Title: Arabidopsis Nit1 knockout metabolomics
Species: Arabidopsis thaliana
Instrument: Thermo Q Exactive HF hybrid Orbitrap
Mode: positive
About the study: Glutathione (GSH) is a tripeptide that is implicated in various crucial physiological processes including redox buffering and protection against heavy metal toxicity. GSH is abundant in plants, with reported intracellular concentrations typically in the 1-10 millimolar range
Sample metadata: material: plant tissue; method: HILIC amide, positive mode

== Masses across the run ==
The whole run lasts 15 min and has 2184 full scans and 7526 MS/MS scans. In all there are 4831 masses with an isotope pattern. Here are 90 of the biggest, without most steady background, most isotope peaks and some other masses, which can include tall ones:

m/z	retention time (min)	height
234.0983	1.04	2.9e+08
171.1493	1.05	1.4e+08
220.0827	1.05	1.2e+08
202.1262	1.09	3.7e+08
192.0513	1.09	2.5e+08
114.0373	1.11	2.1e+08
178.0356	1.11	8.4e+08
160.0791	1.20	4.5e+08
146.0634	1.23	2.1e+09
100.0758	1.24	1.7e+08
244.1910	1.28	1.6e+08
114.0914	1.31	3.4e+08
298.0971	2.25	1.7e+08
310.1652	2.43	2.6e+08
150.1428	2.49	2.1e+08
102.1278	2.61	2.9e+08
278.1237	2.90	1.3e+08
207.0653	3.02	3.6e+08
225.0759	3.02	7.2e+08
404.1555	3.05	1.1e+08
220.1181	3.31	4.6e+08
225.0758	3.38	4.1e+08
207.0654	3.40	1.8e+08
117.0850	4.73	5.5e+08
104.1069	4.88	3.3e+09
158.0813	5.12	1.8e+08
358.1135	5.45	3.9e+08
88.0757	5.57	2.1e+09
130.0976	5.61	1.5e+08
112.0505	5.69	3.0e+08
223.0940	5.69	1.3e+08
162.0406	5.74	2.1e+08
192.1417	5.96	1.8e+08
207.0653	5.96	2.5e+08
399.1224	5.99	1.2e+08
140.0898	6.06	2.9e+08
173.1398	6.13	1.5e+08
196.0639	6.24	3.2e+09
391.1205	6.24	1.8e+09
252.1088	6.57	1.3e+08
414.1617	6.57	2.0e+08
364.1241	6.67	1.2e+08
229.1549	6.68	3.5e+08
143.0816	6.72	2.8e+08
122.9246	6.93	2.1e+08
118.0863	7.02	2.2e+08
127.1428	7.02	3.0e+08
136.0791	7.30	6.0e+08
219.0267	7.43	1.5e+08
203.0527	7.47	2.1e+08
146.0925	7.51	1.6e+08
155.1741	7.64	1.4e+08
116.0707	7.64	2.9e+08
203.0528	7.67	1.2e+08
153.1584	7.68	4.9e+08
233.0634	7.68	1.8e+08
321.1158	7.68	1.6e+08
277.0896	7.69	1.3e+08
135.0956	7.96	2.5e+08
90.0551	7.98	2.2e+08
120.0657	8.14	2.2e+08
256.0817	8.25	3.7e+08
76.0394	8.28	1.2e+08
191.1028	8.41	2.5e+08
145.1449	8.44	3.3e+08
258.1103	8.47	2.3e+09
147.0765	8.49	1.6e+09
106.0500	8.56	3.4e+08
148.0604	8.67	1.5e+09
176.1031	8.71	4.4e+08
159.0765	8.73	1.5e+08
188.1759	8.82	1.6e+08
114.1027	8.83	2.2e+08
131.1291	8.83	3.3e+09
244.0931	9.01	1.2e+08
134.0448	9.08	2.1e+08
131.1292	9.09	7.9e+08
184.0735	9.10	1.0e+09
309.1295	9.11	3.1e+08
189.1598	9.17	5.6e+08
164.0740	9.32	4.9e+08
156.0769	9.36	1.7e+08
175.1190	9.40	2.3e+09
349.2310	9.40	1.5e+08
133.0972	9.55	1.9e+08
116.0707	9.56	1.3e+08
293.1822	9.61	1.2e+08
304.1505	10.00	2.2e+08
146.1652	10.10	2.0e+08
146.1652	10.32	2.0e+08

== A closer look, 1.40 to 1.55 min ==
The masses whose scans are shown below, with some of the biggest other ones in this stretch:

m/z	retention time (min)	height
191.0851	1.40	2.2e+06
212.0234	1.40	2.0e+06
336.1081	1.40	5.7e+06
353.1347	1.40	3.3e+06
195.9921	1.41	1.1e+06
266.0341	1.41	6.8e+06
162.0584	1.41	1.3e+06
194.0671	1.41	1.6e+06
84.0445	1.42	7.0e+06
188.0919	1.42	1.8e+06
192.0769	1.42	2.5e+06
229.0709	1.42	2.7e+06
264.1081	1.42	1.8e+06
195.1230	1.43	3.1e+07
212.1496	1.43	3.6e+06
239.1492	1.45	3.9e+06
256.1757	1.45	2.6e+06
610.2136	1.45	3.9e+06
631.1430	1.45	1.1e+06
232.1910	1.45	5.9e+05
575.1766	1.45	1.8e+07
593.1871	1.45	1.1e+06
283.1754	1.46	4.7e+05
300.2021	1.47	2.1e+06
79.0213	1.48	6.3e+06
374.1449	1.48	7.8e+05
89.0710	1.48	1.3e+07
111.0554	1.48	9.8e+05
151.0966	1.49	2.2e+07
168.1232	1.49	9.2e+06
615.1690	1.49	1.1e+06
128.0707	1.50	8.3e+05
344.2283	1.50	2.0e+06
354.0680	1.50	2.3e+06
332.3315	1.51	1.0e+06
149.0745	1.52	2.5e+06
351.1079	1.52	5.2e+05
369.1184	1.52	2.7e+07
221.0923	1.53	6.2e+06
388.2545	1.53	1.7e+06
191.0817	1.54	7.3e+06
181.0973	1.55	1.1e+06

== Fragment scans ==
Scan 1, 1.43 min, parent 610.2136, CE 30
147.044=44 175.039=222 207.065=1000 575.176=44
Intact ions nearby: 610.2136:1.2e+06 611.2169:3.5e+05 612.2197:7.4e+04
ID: Disinapoyl Hexoside, COc1cc(C=CC(=O)OC2OC(CO)C(O)C(O)C2OC(=O)C=Cc2cc(OC)c(O)c(OC)c2)cc(OC)c1O or a close isomer (C28H32O14, [M+NH4]+). Likely class: Cinnamic acids and derivatives.
Peak formulas, by exact mass:
  147.044 C9H7O2+
  175.039 C10H7O3+
  207.065 C11H11O4+
  575.176 C28H31O13+ (loss of H2O + NH3)
Structure candidates for C28H32O14 [M+NH4]+, most likely first:
  Disinapoyl Hexoside, COc1cc(C=CC(=O)OC2OC(CO)C(O)C(O)C2OC(=O)C=Cc2cc(OC)c(O)c(OC)c2)cc(OC)c1O: 0.25
  COc1cc(C=CC(=O)OC2OC(CO)C(O)C(OC(=O)C=Cc3cc(OC)c(O)c(OC)c3)C2O)cc(OC)c1O: 0.17
  COc1cc(C=CC(=O)OCC2OC(O)C(O)C(OC(=O)C=Cc3cc(OC)c(O)c(OC)c3)C2O)cc(OC)c1O (in silico): 0.04
  COc1cc(C=CC(=O)OCC2OC(OC(=O)C=Cc3cc(OC)c(O)c(OC)c3)C(O)C(O)C2O)cc(OC)c1O: 0.03
  something else: 0.51

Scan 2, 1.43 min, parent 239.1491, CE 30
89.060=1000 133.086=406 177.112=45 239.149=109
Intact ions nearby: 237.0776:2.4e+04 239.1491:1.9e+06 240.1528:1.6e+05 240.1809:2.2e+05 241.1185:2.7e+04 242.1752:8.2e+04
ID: Composition C10H23O6+; not identified further. Likely class: Organooxygen compounds.
Peak formulas, by exact mass:
  89.060 C4H9O2+ (loss of C6H14O4)
  133.086 C6H13O3+ (loss of C4H10O3)
  177.112 C8H17O4+ (loss of C2H6O2)
  239.149 C10H23O6+ precursor

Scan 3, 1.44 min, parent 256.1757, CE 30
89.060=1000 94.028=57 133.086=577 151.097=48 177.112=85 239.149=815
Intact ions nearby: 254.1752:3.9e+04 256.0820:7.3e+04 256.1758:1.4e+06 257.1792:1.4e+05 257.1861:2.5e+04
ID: pentaethylene glycol, OCCOCCOCCOCCOCCO; C10H22O6, [M+NH4]+. No standard was run.
Peak formulas, by exact mass:
  89.060 C4H9O2+
  133.086 C6H13O3+
  151.097 C6H15O4+ (loss of C4H11NO2)
  177.112 C8H17O4+
  239.149 C10H23O6+ (loss of NH3)
Structure candidates for C10H22O6 [M+NH4]+, most likely first:
  pentaethylene glycol, OCCOCCOCCOCCOCCO: 0.91
  something else: 0.09

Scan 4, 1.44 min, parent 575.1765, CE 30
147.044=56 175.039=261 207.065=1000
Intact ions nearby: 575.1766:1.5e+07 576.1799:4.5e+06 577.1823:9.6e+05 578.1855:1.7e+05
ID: Elutes with scan 1, and together they fit one molecule, C28H32O14, as [M+NH4]+ there and [M+H-H2O]+ here. That would make the ion C28H31O13+.
Peak formulas, by exact mass:
  147.044 C9H7O2+
  175.039 C10H7O3+
  207.065 C11H11O4+

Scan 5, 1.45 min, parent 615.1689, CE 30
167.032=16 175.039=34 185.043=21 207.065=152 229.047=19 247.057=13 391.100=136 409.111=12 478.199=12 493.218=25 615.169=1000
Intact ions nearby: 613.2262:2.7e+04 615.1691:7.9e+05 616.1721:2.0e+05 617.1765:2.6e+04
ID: [M+Na]+ of C28H32O14; a weak lead is Disinapoyl Hexoside, COc1cc(C=CC(=O)OC2OC(CO)C(O)C(O)C2OC(=O)C=Cc2cc(OC)c(O)c(OC)c2)cc(OC)c1O or something close to it. Likely class: Cinnamic acids and derivatives.
Peak formulas, by exact mass:
  167.032 C6H8NaO4+
  175.039 C10H7O3+
  185.043 C6H10NaO5+
  207.065 C11H11O4+
  229.047 C11H10NaO4+
  247.057 C11H12NaO5+
  391.100 C17H20NaO9+
  409.111 C17H22NaO10+
  615.169 C28H32NaO14+ precursor

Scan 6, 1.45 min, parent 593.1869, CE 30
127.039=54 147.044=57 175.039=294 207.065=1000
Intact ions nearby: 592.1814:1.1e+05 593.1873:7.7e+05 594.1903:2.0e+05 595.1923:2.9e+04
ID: Appears at about the same time as scan 1, and together they fit one molecule, C28H32O14, as [M+NH4]+ there and [M+H]+ here. [M+H]+ of C28H32O14; a weak lead is Disinapoyl Hexoside, COc1cc(C=CC(=O)OC2OC(CO)C(O)C(O)C2OC(=O)C=Cc2cc(OC)c(O)c(OC)c2)cc(OC)c1O or something close to it. Likely class: Cinnamic acids and derivatives.
Peak formulas, by exact mass:
  127.039 C6H7O3+
  147.044 C9H7O2+
  175.039 C10H7O3+
  207.065 C11H11O4+

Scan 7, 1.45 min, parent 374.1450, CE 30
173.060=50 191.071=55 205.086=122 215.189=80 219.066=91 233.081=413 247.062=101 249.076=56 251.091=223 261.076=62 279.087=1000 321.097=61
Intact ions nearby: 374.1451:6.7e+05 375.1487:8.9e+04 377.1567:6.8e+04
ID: Likely formula C16H20O9 ([M+NH4]+, ion C16H24NO9+).
Peak formulas, by exact mass:
  173.060 C11H9O2+
  191.071 C11H11O3+ (loss of C5H13NO6)
  205.086 C12H13O3+ (loss of C4H11NO6)
  233.081 C13H13O4+
  249.076 C13H13O5+
  251.091 C13H15O5+ (loss of C3H9NO4)
  261.076 C14H13O5+
  279.087 C14H15O6+
  321.097 C16H17O7+ (loss of 2 H2O + NH3)

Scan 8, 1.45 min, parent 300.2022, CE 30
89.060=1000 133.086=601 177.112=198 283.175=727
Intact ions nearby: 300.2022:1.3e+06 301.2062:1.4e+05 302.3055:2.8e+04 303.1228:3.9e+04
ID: Hexaethylene glycol, OCCOCCOCCOCCOCCOCCO; C12H26O7, [M+NH4]+. No standard was run. Likely class: Organooxygen compounds.
Peak formulas, by exact mass:
  89.060 C4H9O2+
  133.086 C6H13O3+
  283.175 C12H27O7+ (loss of NH3)
Structure candidates for C12H26O7 [M+NH4]+, most likely first:
  Hexaethylene glycol, OCCOCCOCCOCCOCCOCCO: 0.95
  something else: 0.05

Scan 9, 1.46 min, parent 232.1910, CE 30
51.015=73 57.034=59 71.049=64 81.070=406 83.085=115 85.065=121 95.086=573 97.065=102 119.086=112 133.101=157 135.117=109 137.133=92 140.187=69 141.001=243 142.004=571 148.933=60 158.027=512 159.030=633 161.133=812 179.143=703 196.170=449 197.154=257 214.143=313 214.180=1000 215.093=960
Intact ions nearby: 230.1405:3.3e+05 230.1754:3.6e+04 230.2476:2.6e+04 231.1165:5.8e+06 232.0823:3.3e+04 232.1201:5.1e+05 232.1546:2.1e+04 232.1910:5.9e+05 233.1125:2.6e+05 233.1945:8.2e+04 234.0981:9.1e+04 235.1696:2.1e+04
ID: Tentative composition C12H26NO3+.
Peak formulas, by exact mass:
  57.034 C3H5O+ (loss of C9H21NO2)
  71.049 C4H7O+ (loss of C8H19NO2)
  81.070 C6H9+
  83.085 C6H11+ (loss of C6H15NO3)
  85.065 C5H9O+ (loss of C7H17NO2)
  95.086 C7H11+
  97.065 C6H9O+
  119.086 C9H11+
  133.101 C10H13+
  135.117 C10H15+
  137.133 C10H17+
  161.133 C12H17+
  179.143 C12H19O+ (loss of 2 H2O + NH3)
  196.170 C12H22NO+ (loss of 2 H2O)
  197.154 C12H21O2+ (loss of H2O + NH3)
  214.180 C12H24NO2+ (loss of H2O)

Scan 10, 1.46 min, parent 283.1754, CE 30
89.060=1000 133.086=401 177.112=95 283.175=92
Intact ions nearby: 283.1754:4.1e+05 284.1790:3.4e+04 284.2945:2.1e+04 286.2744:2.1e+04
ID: Comes out with scan 8, and the two masses fit one molecule, C12H26O7, as [M+NH4]+ there and [M+H]+ here. Level 2: Hexaethylene glycol | C12H26O7 | [M+H]+ | OCCOCCOCCOCCOCCOCCO.
Peak formulas, by exact mass:
  89.060 C4H9O2+ (loss of C8H18O5)
  133.086 C6H13O3+ (loss of C6H14O4)
  177.112 C8H17O4+ (loss of C4H10O3)
  283.175 C12H27O7+ precursor

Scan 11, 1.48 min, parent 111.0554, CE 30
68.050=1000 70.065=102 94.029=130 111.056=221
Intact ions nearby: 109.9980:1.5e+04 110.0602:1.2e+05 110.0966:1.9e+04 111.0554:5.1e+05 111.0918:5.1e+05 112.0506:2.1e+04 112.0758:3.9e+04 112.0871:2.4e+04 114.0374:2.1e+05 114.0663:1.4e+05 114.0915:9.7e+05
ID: Likely formula C5H6N2O ([M+H]+, ion C5H7N2O+).
Peak formulas, by exact mass:
  68.050 C4H6N+ (loss of HNCO)
  94.029 C5H4NO+ (loss of NH3)
  111.056 C5H7N2O+ precursor
Structure candidates for C5H6N2O [M+H]+, most likely first:
  2,4-diazabicyclo[3.2.0]hept-6-en-3-one, O=C1NC2C=CC2N1: 0.09
  1H-Pyrrole-2-carboxamide, NC(=O)c1ccc[nH]1: 0.07
  1,3-dihydro-1,3-diazepin-2-one, O=C1NC=CC=CN1: 0.06
  pyrrole-1-carboxamide, NC(=O)n1cccc1: 0.05
  4-methylidene-1H-pyrimidin-2-one, C=C1C=CNC(=O)N1: 0.05
  something else: 0.68

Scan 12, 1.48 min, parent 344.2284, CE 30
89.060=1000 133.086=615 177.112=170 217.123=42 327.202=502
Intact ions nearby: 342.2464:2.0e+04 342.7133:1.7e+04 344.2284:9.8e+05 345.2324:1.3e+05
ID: heptaethylene glycol, OCCOCCOCCOCCOCCOCCOCCO; C14H30O8, [M+NH4]+. No standard was run. Likely class: Organooxygen compounds.
Peak formulas, by exact mass:
  89.060 C4H9O2+
  133.086 C6H13O3+
  177.112 C8H17O4+
  327.202 C14H31O8+ (loss of NH3)
Structure candidates for C14H30O8 [M+NH4]+, most likely first:
  heptaethylene glycol, OCCOCCOCCOCCOCCOCCOCCO: 0.96
  something else: 0.04

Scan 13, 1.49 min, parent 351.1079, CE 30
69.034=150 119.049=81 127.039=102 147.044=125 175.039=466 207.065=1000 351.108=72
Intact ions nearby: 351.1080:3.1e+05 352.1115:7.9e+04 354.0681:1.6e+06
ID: Composition C17H19O8+; not identified further.
Peak formulas, by exact mass:
  69.034 C4H5O+
  119.049 C8H7O+
  127.039 C6H7O3+
  147.044 C9H7O2+
  175.039 C10H7O3+ (loss of C7H12O5)
  207.065 C11H11O4+ (loss of C6H8O4)
  351.108 C17H19O8+ precursor

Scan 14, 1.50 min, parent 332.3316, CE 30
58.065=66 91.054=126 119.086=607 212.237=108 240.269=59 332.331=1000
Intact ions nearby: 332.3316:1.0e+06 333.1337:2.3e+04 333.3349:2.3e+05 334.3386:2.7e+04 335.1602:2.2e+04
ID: Tentative composition C23H42N+.
Peak formulas, by exact mass:
  58.065 C3H8N+
  91.054 C7H7+
  119.086 C9H11+
  212.237 C14H30N+ (loss of C9H12)
  240.269 C16H34N+ (loss of C7H8)
  332.331 C23H42N+ precursor

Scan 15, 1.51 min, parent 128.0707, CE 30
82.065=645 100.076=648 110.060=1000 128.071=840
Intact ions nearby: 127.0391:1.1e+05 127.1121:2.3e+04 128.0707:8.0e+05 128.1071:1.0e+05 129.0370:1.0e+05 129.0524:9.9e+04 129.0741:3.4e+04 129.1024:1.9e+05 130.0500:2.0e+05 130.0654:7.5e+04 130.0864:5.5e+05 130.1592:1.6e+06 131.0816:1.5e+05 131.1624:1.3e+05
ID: Composition C6H10NO2+; not identified further.
Peak formulas, by exact mass:
  82.065 C5H8N+ (loss of CH2O2)
  100.076 C5H10NO+ (loss of CO)
  110.060 C6H8NO+ (loss of H2O)
  128.071 C6H10NO2+ precursor

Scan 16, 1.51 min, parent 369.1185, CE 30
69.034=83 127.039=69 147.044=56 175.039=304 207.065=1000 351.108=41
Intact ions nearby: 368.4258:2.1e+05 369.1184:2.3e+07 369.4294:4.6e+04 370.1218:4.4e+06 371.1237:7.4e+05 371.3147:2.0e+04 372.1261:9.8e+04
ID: Composition C17H21O9+; not identified further.
Peak formulas, by exact mass:
  69.034 C4H5O+
  127.039 C6H7O3+
  147.044 C9H7O2+
  175.039 C10H7O3+ (loss of C7H14O6)
  207.065 C11H11O4+ (loss of C6H10O5)
  351.108 C17H19O8+ (loss of H2O)

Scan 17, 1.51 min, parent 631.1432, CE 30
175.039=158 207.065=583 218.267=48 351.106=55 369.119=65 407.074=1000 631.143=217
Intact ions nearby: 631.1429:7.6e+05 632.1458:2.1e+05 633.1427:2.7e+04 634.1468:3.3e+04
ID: Appears at about the same time as scan 1, and together they fit one molecule, C28H32O14, as [M+NH4]+ there and [M+K]+ here. [M+K]+ of C28H32O14; a weak lead is Disinapoyl Hexoside, COc1cc(C=CC(=O)OC2OC(CO)C(O)C(O)C2OC(=O)C=Cc2cc(OC)c(O)c(OC)c2)cc(OC)c1O or something close to it. Likely class: Cinnamic acids and derivatives.
Peak formulas, by exact mass:
  175.039 C10H7O3+
  207.065 C11H11O4+
  351.106 C12H24KO9+
  369.119 C17H21O9+
  407.074 C17H20KO9+
  631.143 C28H32KO14+ precursor

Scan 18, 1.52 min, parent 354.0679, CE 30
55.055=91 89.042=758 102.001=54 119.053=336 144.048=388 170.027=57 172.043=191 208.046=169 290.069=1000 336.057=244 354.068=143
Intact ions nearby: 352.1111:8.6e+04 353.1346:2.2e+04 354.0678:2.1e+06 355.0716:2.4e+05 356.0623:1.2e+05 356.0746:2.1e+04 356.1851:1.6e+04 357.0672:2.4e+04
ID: Losses from the precursor: H2O to 336.057. Small ions: 55.055 C4H7+. Ranked ion formulas (unconfirmed): C12H20NO7S2+ 0.38.

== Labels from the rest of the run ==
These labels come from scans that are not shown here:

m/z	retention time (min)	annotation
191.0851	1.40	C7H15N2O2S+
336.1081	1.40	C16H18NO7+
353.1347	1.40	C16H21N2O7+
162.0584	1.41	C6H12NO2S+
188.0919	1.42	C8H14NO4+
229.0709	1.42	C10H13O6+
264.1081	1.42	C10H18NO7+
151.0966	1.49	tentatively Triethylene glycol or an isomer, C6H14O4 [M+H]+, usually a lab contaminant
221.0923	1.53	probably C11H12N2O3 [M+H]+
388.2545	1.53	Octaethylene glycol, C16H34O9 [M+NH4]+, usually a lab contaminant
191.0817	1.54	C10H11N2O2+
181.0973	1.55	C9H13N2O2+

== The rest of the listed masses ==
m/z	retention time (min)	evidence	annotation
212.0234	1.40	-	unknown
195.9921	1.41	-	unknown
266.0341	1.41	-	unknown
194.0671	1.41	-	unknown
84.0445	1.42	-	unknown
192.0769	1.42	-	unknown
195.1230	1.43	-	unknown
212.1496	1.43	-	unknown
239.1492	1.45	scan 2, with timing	probably [M+H]+ of the molecule that gives 256.1757 (pentaethylene glycol), usually a lab contaminant
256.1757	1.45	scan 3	pentaethylene glycol, C10H22O6 [M+NH4]+, usually a lab contaminant
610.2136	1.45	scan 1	Disinapoyl Hexoside or an isomer, C28H32O14 [M+NH4]+
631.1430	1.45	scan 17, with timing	probably [M+K]+ of the molecule that gives 610.2136 (Disinapoyl Hexoside or an isomer)
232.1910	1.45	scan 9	tentatively C12H26NO3+
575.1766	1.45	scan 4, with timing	probably [M+H-H2O]+ of the molecule that gives 610.2136 (Disinapoyl Hexoside or an isomer)
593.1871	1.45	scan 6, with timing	probably [M+H]+ of the molecule that gives 610.2136 (Disinapoyl Hexoside or an isomer)
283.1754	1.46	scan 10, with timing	probably [M+H]+ of the molecule that gives 300.2021 (Hexaethylene glycol), usually a lab contaminant
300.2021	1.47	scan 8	Hexaethylene glycol, C12H26O7 [M+NH4]+, usually a lab contaminant
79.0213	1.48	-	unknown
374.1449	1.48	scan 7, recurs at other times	probably C16H20O9 [M+NH4]+ (perhaps background, or a peak's tail)
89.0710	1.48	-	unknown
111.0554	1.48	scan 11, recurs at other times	probably C5H6N2O [M+H]+ (perhaps background, or a peak's tail)
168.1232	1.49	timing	probably [M+NH4]+ of the molecule that gives 151.0966 (tentatively Triethylene glycol or an isomer), usually a lab contaminant
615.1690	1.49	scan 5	tentatively Disinapoyl Hexoside or an isomer, C28H32O14 [M+Na]+
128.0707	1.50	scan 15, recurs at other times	C6H10NO2+ (perhaps background, or a peak's tail)
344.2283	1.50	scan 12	heptaethylene glycol, C14H30O8 [M+NH4]+, usually a lab contaminant
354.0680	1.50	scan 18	unknown
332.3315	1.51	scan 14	tentatively C23H42N+
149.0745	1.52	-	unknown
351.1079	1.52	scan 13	C17H19O8+
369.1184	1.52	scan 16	C17H21O9+

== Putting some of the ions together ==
- At 1.45 min, 4 masses probably come from one molecule, Disinapoyl Hexoside or an isomer (C28H32O14): 610.2136 [M+NH4]+, 593.1871 [M+H]+, 631.1430 [M+K]+ and 575.1766 [M+H-H2O]+.
- At 1.45 min, 2 masses probably come from one molecule, pentaethylene glycol (C10H22O6), usually a lab contaminant: 256.1757 [M+NH4]+ and 239.1492 [M+H]+.
- At 1.47 min, 2 masses probably come from one molecule, Hexaethylene glycol (C12H26O7), usually a lab contaminant: 300.2021 [M+NH4]+ and 283.1754 [M+H]+.
- At 1.49 min, 2 masses probably come from one molecule, tentatively Triethylene glycol or an isomer (C6H14O4), usually a lab contaminant: 151.0966 [M+H]+ and 168.1232 [M+NH4]+.